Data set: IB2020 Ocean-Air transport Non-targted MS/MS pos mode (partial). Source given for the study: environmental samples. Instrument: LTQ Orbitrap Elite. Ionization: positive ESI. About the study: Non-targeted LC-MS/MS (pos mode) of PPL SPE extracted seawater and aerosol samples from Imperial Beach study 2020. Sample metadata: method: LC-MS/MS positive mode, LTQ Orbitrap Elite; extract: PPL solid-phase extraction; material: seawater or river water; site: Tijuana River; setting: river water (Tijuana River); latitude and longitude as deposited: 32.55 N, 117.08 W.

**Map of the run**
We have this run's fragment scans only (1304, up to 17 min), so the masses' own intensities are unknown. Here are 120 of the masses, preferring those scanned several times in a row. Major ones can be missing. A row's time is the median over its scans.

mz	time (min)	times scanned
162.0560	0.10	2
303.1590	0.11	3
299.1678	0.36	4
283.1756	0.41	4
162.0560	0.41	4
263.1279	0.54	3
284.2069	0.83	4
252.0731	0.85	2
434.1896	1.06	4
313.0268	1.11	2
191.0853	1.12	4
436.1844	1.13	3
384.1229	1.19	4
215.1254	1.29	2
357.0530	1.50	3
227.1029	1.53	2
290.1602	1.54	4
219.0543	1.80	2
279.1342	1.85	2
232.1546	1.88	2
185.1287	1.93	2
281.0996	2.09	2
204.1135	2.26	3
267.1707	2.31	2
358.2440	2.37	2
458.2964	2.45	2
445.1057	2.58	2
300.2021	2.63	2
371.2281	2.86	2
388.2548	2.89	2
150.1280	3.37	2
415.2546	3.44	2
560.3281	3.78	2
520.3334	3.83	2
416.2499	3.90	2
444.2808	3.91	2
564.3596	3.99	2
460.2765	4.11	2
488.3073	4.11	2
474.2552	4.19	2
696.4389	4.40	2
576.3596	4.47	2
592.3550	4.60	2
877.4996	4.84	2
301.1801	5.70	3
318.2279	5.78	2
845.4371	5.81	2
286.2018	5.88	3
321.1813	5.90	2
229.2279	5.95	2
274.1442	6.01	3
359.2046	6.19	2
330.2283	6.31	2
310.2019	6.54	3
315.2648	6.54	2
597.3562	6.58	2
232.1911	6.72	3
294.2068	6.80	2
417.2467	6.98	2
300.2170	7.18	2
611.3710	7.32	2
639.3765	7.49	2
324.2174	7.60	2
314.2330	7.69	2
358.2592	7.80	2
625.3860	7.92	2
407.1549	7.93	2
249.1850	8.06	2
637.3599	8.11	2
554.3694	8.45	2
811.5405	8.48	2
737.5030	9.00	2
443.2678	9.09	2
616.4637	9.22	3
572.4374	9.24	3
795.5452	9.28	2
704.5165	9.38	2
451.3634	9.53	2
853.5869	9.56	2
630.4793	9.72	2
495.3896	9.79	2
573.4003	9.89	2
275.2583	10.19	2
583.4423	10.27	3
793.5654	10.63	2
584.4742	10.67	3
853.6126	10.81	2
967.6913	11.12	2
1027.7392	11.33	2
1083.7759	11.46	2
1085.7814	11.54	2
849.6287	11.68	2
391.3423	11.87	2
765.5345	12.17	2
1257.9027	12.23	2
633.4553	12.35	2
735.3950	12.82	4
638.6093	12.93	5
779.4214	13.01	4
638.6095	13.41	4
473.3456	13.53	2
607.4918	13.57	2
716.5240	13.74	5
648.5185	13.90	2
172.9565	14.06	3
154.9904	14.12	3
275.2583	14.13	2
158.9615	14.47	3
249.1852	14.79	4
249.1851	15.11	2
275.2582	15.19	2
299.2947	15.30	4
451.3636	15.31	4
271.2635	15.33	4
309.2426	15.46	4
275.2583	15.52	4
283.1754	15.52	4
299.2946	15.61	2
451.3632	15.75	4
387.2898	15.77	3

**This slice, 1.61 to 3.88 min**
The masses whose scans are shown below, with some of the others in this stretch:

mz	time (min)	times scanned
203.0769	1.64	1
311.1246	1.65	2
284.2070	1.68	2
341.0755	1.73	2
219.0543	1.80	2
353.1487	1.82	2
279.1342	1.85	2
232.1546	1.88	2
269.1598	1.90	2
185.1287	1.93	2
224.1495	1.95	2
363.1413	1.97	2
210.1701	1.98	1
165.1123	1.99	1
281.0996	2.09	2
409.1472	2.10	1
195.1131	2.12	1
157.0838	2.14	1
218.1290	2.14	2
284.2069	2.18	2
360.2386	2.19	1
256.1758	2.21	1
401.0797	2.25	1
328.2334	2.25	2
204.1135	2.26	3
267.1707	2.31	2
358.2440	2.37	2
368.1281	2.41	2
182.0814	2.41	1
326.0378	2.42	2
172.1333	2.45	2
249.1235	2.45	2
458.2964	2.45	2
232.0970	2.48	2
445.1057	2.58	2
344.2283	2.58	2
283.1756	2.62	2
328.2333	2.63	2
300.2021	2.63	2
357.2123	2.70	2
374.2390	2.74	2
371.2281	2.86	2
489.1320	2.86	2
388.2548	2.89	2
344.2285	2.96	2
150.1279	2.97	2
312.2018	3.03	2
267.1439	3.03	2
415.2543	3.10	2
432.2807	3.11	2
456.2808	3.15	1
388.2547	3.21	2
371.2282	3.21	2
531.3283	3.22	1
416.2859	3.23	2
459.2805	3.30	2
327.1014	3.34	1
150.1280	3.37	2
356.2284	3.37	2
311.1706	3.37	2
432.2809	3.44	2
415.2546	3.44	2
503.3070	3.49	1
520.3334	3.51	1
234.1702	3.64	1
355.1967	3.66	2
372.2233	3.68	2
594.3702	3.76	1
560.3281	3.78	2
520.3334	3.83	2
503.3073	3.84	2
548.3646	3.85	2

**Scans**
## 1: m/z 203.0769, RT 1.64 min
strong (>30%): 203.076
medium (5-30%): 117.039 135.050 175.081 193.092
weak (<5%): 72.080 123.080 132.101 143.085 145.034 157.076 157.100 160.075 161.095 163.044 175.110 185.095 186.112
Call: Mass differences fit CO to 175.081. Fragments with one fitting formula: 143.085 C11H11+, 132.101 C6H14NO2+, 123.080 C8H11O+, 72.080 C4H10N+.

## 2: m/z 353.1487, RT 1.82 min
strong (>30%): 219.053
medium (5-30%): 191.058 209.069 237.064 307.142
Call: Mass differences fit CH2O2 to 307.142. Candidate ion formulas, none certain: C16H27NaO5P+ 0.21.

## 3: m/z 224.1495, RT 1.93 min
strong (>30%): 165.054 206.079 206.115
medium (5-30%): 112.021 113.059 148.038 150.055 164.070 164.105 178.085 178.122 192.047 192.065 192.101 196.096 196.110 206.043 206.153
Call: No annotation.

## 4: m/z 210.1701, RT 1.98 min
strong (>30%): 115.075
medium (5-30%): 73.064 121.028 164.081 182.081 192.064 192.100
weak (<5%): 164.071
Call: No confident match or formula.

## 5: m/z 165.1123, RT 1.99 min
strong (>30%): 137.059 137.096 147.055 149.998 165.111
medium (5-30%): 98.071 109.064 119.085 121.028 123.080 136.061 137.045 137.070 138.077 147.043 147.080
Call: Ion formula C7H17O4+; adduct and structure open. This scan alone may not settle the call.

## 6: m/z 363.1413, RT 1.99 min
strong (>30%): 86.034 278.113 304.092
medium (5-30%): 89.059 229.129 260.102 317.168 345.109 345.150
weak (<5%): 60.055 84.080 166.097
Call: Ion formula probably C12H28O10P+. This scan alone may not settle the call.

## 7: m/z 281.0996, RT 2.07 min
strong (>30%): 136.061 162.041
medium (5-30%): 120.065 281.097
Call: [M+H]+ of C10H12N6O4; best candidate, uncertain: 3-hydroxy-2-(7H-purin-6-ylcarbamoylamino)butanoic acid, CC(O)C(NC(=O)Nc1ncnc2nc[nH]c12)C(=O)O.
Peak assignments:
- m/z 120.065 C4H10NO3+
- m/z 136.061 C5H6N5+
- m/z 162.041 C6H4N5O+
- m/z 281.097 C10H13N6O4+ precursor
Chance of each structure for C10H12N6O4 [M+H]+:
- 3-hydroxy-2-(7H-purin-6-ylcarbamoylamino)butanoic acid, CC(O)C(NC(=O)Nc1ncnc2nc[nH]c12)C(=O)O: 0.66
- not listed: 0.34

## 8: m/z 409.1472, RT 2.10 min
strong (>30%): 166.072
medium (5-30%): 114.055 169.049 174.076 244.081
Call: Candidate ion formulas, none certain: C16H21N6O7+ 0.57. The first would be C16H20N6O7 as [M+H]+. Assuming C16H21N6O7+: assigned ions: 169.049 C8H9O4+, 166.072 C6H8N5O+, 114.055 C5H8NO2+.

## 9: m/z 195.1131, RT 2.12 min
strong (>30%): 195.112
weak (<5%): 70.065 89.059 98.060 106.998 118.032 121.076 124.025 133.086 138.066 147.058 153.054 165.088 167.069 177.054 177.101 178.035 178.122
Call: Likely formula C10H14N2O2 ([M+H]+, ion C10H15N2O2+).

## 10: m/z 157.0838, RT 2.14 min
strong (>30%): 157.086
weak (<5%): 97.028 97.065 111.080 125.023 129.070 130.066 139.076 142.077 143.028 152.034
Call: Fragments with one fitting formula: 111.080 C7H11O+, 97.028 C5H5O2+.

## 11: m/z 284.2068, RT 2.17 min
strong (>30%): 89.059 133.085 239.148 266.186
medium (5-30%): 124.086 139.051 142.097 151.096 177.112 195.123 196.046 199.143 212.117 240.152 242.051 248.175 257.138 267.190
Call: Ion formula probably C12H30NO6+.
Peak assignments:
- m/z 89.059 C4H9O2+
- m/z 133.085 C6H13O3+
- m/z 151.096 C6H15O4+
- m/z 239.148 C10H23O6+

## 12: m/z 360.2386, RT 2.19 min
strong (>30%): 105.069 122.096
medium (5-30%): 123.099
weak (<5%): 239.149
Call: Ion formula probably C18H34NO6+.
Peak assignments:
- m/z 105.069 C8H9+
- m/z 239.149 C10H23O6+

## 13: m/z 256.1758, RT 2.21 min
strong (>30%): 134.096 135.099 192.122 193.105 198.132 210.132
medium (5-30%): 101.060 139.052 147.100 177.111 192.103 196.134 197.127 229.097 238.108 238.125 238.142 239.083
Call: Ion formula probably C10H26NO6+. This ion alone may not settle the call.

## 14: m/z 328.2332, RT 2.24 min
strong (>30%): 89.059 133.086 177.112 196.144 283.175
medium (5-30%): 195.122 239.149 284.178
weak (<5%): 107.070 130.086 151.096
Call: Likely formula C14H30O7 ([M+NH4]+, ion C14H34NO7+). Likely class: Organooxygen compounds.
Peak assignments:
- m/z 89.059 C4H9O2+
- m/z 107.070 C4H11O3+
- m/z 133.086 C6H13O3+
- m/z 151.096 C6H15O4+
- m/z 177.112 C8H17O4+
- m/z 195.122 C8H19O5+
- m/z 239.149 C10H23O6+
- m/z 283.175 C12H27O7+
Chance of each structure for C14H30O7 [M+NH4]+:
- CCOCCOCCOCCOCCOCCOCCO: 0.61
- not listed: 0.39

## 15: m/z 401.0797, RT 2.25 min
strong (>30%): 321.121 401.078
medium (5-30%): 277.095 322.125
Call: Mass differences fit SO3 to 321.121.

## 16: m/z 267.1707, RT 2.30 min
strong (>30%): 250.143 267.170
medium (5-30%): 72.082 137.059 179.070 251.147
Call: [M+H]+ of C14H22N2O3; best candidate, uncertain: COc1cc(CCC(=O)NCCCCN)ccc1O. Likely class: Phenols.
Peak assignments:
- m/z 137.059 C8H9O2+
- m/z 179.070 C10H11O3+
- m/z 250.143 C14H20NO3+
- m/z 267.170 C14H23N2O3+ precursor
Chance of each structure for C14H22N2O3 [M+H]+:
- COc1cc(CCC(=O)NCCCCN)ccc1O: 0.70
- not listed: 0.30

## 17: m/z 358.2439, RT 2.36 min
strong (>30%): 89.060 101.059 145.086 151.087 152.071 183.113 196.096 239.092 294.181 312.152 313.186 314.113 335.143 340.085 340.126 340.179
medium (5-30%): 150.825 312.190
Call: Ion formula probably C15H36NO8+. This scan alone may not settle the call.

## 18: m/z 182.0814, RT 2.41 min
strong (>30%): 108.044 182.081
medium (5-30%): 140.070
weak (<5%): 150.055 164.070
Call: [M+H]+ of C9H11NO3; best candidate, uncertain: N-(4-hydroxy-3-methoxyphenyl)acetamide, COc1cc(NC(C)=O)ccc1O.
Peak assignments:
- m/z 108.044 C6H6NO+
- m/z 140.070 C7H10NO2+
- m/z 150.055 C8H8NO2+
- m/z 164.070 C9H10NO2+
- m/z 182.081 C9H12NO3+ precursor
Chance of each structure for C9H11NO3 [M+H]+:
- N-(4-hydroxy-3-methoxyphenyl)acetamide, COc1cc(NC(C)=O)ccc1O: 0.53
- N-(3-hydroxy-4-methoxyphenyl)acetamide, COc1ccc(NC(C)=O)cc1O: 0.09
- not listed: 0.38

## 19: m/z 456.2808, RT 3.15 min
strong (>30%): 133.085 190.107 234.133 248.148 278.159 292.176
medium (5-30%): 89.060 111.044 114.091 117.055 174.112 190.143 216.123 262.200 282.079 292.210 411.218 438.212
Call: Ion formula probably C20H42NO10+. This ion alone may not settle the call.
Peak assignments:
- m/z 89.060 C4H9O2+
- m/z 111.044 C6H7O2+
- m/z 114.091 C6H12NO+
- m/z 117.055 C5H9O3+
- m/z 133.085 C6H13O3+
- m/z 174.112 C8H16NO3+
- m/z 190.107 C8H16NO4+
- m/z 190.143 C9H20NO3+
- m/z 234.133 C10H20NO5+
- m/z 248.148 C11H22NO5+
- m/z 262.200 C13H28NO4+
- m/z 278.159 C12H24NO6+
- m/z 292.210 C14H30NO5+

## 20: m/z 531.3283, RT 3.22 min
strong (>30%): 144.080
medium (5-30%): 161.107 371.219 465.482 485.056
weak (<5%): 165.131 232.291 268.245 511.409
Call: Fragments with one fitting formula: 161.107 C10H13N2+, 144.080 C10H10N+. Candidate ion formulas, none certain: C26H47N2O9+ 0.26.

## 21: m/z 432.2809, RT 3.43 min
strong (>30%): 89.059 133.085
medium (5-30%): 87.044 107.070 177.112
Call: Likely Nonaethylene glycol, OCCOCCOCCOCCOCCOCCOCCOCCOCCO (C18H38O10, [M+NH4]+). Likely class: Organooxygen compounds.
Peak assignments:
- m/z 87.044 C4H7O2+
- m/z 89.059 C4H9O2+ from *CCOCCO
- m/z 107.070 C4H11O3+ from *OCCOCCO
- m/z 133.085 C6H13O3+ from *CCOCCOCCO
- m/z 177.112 C8H17O4+ from *CCOCCOCCOCCO
Chance of each structure for C18H38O10 [M+NH4]+:
- Nonaethylene glycol, OCCOCCOCCOCCOCCOCCOCCOCCOCCO: 0.87
- not listed: 0.13

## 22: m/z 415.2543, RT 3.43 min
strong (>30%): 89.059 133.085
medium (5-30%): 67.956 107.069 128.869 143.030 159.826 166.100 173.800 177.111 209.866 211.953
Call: Elutes with scan 21, and together they fit one molecule, C18H38O10, as [M+NH4]+ there and [M+H]+ here. [M+H]+ of C18H38O10: Nonaethylene glycol, OCCOCCOCCOCCOCCOCCOCCOCCOCCO, or an isomer much like it. Likely class: Organooxygen compounds.
Peak assignments:
- m/z 89.059 C4H9O2+
- m/z 107.069 C4H11O3+
- m/z 133.085 C6H13O3+
- m/z 177.111 C8H17O4+
Chance of each structure for C18H38O10 [M+H]+:
- Nonaethylene glycol, OCCOCCOCCOCCOCCOCCOCCOCCOCCO: 0.45
- not listed: 0.55

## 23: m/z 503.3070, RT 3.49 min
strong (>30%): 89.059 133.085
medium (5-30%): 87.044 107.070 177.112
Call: C22H46O12, seen as [M+H]+. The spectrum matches undecaethylene glycol, OCCOCCOCCOCCOCCOCCOCCOCCOCCOCCOCCO (MSI level 2). Isomers are not excluded. (Organic oxygen compounds / Organooxygen compounds).
Peak assignments:
- m/z 87.044 C4H7O2+
- m/z 89.059 C4H9O2+ from *CCOCCO
- m/z 107.070 C4H11O3+ from *OCCOCCO
- m/z 133.085 C6H13O3+ from *CCOCCOCCO
- m/z 177.112 C8H17O4+ from *CCOCCOCCOCCO

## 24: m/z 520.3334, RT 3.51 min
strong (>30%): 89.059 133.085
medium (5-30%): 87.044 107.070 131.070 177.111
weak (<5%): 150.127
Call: Comes out with scan 23, and the two masses fit one molecule, C22H46O12, as [M+H]+ there and [M+NH4]+ here. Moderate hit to undecaethylene glycol, C(COCCOCCOCCOCCOCCO)OCCOCCOCCOCCOCCO; C22H46O12 as [M+NH4]+. The formula is firmer than the structure. Class: Organic oxygen compounds > Organooxygen compounds.
Peak assignments:
- m/z 87.044 C4H7O2+
- m/z 89.059 C4H9O2+
- m/z 131.070 C6H11O3+
- m/z 133.085 C6H13O3+
- m/z 177.111 C8H17O4+

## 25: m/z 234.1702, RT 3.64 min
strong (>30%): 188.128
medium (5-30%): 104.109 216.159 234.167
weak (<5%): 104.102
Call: [M+H]+ of C11H23NO4; best candidate, uncertain: N-(3-ethoxypropyl)-2,4-dihydroxy-3,3-dimethylbutanamide, CCOCCCNC(=O)C(O)C(C)(C)CO. Likely class: Organooxygen compounds.
Peak assignments:
- m/z 188.128 C9H18NO3+
- m/z 216.159 C11H22NO3+
- m/z 234.167 C11H24NO4+ precursor
Chance of each structure for C11H23NO4 [M+H]+:
- N-(3-ethoxypropyl)-2,4-dihydroxy-3,3-dimethylbutanamide, CCOCCCNC(=O)C(O)C(C)(C)CO: 0.66
- 2,4-dihydroxy-N-(4-hydroxypentyl)-3,3-dimethylbutanamide, CC(O)CCCNC(=O)C(O)C(C)(C)CO: 0.05
- not listed: 0.29

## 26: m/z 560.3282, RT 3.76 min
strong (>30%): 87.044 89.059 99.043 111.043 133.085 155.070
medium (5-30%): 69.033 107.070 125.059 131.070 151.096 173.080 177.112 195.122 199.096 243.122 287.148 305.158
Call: Likely formula C24H46O13 ([M+NH4]+, ion C24H50NO13+).
Peak assignments:
- m/z 69.033 C4H5O+
- m/z 87.044 C4H7O2+
- m/z 89.059 C4H9O2+
- m/z 99.043 C5H7O2+
- m/z 107.070 C4H11O3+
- m/z 111.043 C6H7O2+
- m/z 125.059 C7H9O2+
- m/z 131.070 C6H11O3+
- m/z 133.085 C6H13O3+
- m/z 151.096 C6H15O4+
- m/z 155.070 C8H11O3+
- m/z 173.080 C8H13O4+
- m/z 177.112 C8H17O4+
- m/z 195.122 C8H19O5+
- m/z 199.096 C10H15O4+
- m/z 243.122 C12H19O5+
- m/z 287.148 C14H23O6+
- m/z 305.158 C14H25O7+

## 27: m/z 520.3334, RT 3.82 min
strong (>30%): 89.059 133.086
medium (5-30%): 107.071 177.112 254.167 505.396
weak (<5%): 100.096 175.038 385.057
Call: Best structure, with high confidence: undecaethylene glycol, OCCOCCOCCOCCOCCOCCOCCOCCOCCOCCOCCO (C22H46O12, [M+NH4]+). Likely class: Organooxygen compounds.
Peak assignments:
- m/z 89.059 C4H9O2+ from *CCOCCO
- m/z 107.071 C4H11O3+ from *OCCOCCO
- m/z 133.086 C6H13O3+ from *CCOCCOCCO
- m/z 175.038 C10H7O3+
- m/z 177.112 C8H17O4+ from *CCOCCOCCOCCO
Chance of each structure for C22H46O12 [M+NH4]+:
- undecaethylene glycol, OCCOCCOCCOCCOCCOCCOCCOCCOCCOCCOCCO: 0.92
- not listed: 0.08

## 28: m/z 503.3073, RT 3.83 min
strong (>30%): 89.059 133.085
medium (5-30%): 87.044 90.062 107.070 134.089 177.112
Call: Elutes with scan 27, and the two masses fit one molecule, C22H46O12, as [M+NH4]+ there and [M+H]+ here. Level 2: undecaethylene glycol | C22H46O12 | [M+H]+ | OCCOCCOCCOCCOCCOCCOCCOCCOCCOCCOCCO Stereochemistry is not determined. (Organooxygen compounds).
Peak assignments:
- m/z 87.044 C4H7O2+
- m/z 89.059 C4H9O2+ from *CCOCCO
- m/z 107.070 C4H11O3+ from *OCCOCCO
- m/z 133.085 C6H13O3+ from *CCOCCOCCO
- m/z 177.112 C8H17O4+ from *CCOCCOCCOCCO

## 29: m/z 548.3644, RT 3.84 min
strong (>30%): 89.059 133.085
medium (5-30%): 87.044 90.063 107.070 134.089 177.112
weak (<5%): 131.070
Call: Likely formula C24H50O12 ([M+NH4]+, ion C24H54NO12+). Likely class: Organooxygen compounds.
Peak assignments:
- m/z 87.044 C4H7O2+
- m/z 89.059 C4H9O2+
- m/z 107.070 C4H11O3+
- m/z 131.070 C6H11O3+
- m/z 133.085 C6H13O3+
- m/z 177.112 C8H17O4+
Chance of each structure for C24H50O12 [M+NH4]+:
- CCOCCOCCOCCOCCOCCOCCOCCOCCOCCOCCOCCO (in silico): 0.13
- not listed: 0.87

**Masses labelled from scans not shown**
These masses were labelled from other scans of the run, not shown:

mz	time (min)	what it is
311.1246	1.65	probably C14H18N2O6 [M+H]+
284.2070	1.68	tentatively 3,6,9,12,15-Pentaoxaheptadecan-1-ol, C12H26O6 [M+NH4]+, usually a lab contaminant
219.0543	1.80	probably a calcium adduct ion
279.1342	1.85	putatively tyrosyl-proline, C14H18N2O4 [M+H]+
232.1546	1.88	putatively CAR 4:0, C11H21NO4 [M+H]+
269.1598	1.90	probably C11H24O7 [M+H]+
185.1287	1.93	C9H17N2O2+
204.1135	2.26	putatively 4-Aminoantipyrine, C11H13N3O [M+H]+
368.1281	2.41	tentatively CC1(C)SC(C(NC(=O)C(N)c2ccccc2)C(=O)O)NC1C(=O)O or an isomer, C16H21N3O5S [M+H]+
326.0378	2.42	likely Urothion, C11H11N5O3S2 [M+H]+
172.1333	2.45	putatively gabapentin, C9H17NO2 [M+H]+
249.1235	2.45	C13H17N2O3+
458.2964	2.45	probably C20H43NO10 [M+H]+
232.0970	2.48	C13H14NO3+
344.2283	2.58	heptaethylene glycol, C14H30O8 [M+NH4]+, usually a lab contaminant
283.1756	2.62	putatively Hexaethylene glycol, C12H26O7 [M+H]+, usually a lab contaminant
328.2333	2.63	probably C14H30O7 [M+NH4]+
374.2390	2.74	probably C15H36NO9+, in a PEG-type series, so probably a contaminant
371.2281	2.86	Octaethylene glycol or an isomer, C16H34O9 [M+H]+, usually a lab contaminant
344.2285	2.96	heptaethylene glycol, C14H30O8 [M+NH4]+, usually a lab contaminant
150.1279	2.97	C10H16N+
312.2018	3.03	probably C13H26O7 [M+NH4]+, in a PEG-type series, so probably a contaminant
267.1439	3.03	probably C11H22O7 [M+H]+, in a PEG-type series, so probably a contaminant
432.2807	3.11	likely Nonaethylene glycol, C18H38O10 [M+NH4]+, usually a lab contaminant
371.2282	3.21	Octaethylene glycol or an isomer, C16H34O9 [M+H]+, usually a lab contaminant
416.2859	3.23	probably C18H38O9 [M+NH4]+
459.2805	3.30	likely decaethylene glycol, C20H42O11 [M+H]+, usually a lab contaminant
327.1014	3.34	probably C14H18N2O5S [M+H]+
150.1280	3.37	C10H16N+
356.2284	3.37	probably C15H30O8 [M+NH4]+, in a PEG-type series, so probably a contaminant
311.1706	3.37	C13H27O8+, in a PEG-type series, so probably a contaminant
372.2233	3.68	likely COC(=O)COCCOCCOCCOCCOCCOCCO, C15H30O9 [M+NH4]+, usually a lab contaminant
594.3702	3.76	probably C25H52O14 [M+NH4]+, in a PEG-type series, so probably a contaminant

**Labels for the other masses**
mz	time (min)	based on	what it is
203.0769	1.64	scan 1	unknown
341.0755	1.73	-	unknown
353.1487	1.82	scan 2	unknown
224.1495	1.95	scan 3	unknown
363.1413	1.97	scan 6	tentatively C12H28O10P+
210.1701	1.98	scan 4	unknown
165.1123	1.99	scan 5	probably C7H17O4+
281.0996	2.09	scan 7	tentatively 3-hydroxy-2-(7H-purin-6-ylcarbamoylamino)butanoic acid, C10H12N6O4 [M+H]+
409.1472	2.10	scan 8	unknown
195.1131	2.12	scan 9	probably C10H14N2O2 [M+H]+
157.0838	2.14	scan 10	unknown
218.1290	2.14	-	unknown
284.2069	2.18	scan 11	tentatively C12H30NO6+
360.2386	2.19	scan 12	tentatively C18H34NO6+
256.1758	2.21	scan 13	tentatively C10H26NO6+, in a PEG-type series, so probably a contaminant
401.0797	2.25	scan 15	unknown
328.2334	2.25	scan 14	probably C14H30O7 [M+NH4]+
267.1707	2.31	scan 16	tentatively COc1cc(CCC(=O)NCCCCN)ccc1O, C14H22N2O3 [M+H]+
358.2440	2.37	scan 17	tentatively C15H36NO8+
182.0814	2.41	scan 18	tentatively N-(4-hydroxy-3-methoxyphenyl)acetamide, C9H11NO3 [M+H]+
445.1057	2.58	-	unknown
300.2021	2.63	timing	probably [M+NH4]+ of the molecule that gives 283.1756 (putatively Hexaethylene glycol), usually a lab contaminant
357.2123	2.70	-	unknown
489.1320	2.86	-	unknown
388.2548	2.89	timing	probably [M+NH4]+ of the molecule that gives 371.2281 (Octaethylene glycol or an isomer), usually a lab contaminant
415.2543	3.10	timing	probably [M+H]+ of the molecule that gives 432.2807 (likely Nonaethylene glycol), usually a lab contaminant
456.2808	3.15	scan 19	tentatively C20H42NO10+
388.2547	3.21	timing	probably [M+NH4]+ of the molecule that gives 371.2282 (Octaethylene glycol or an isomer), usually a lab contaminant
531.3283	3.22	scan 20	unknown
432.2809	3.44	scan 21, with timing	probably [M+NH4]+ of the molecule that gives 415.2546 (Nonaethylene glycol or an isomer), usually a lab contaminant
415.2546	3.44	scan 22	Nonaethylene glycol or an isomer, C18H38O10 [M+H]+, usually a lab contaminant
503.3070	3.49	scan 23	putatively undecaethylene glycol, C22H46O12 [M+H]+, usually a lab contaminant
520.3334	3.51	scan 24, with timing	probably [M+NH4]+ of the molecule that gives 503.3070 (putatively undecaethylene glycol), usually a lab contaminant
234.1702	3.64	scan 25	tentatively N-(3-ethoxypropyl)-2,4-dihydroxy-3,3-dimethylbutanamide, C11H23NO4 [M+H]+
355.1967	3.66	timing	probably [M+H]+ of the molecule that gives 372.2233 (likely COC(=O)COCCOCCOCCOCCOCCOCCO), usually a lab contaminant
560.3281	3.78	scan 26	probably C24H46O13 [M+NH4]+, in a PEG-type series, so probably a contaminant
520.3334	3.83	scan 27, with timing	probably [M+NH4]+ of the molecule that gives 503.3073 (putatively undecaethylene glycol), usually a lab contaminant
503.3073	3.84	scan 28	putatively undecaethylene glycol, C22H46O12 [M+H]+, usually a lab contaminant
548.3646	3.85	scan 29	probably C24H50O12 [M+NH4]+, in a PEG-type series, so probably a contaminant

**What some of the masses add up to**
- At 2.62 min, 2 masses probably come from one molecule, putatively Hexaethylene glycol (C12H26O7), usually a lab contaminant: 283.1756 [M+H]+ and 300.2021 [M+NH4]+.
- At 2.86 min, 2 masses probably come from one molecule, Octaethylene glycol or an isomer (C16H34O9), usually a lab contaminant: 371.2281 [M+H]+ and 388.2548 [M+NH4]+.
- At 3.11 min, 2 masses probably come from one molecule, likely Nonaethylene glycol (C18H38O10), usually a lab contaminant: 432.2807 [M+NH4]+ and 415.2543 [M+H]+.
- At 3.21 min, 2 masses probably come from one molecule, Octaethylene glycol or an isomer (C16H34O9), usually a lab contaminant: 371.2282 [M+H]+ and 388.2547 [M+NH4]+.
- At 3.44 min, 2 masses probably come from one molecule, Nonaethylene glycol or an isomer (C18H38O10), usually a lab contaminant: 415.2546 [M+H]+ and 432.2809 [M+NH4]+.
- At 3.49 min, 2 masses probably come from one molecule, putatively undecaethylene glycol (C22H46O12), usually a lab contaminant: 503.3070 [M+H]+ and 520.3334 [M+NH4]+.
- At 3.68 min, 2 masses probably come from one molecule, likely COC(=O)COCCOCCOCCOCCOCCOCCO (C15H30O9), usually a lab contaminant: 372.2233 [M+NH4]+ and 355.1967 [M+H]+.
- At 3.84 min, 2 masses probably come from one molecule, putatively undecaethylene glycol (C22H46O12), usually a lab contaminant: 503.3073 [M+H]+ and 520.3334 [M+NH4]+.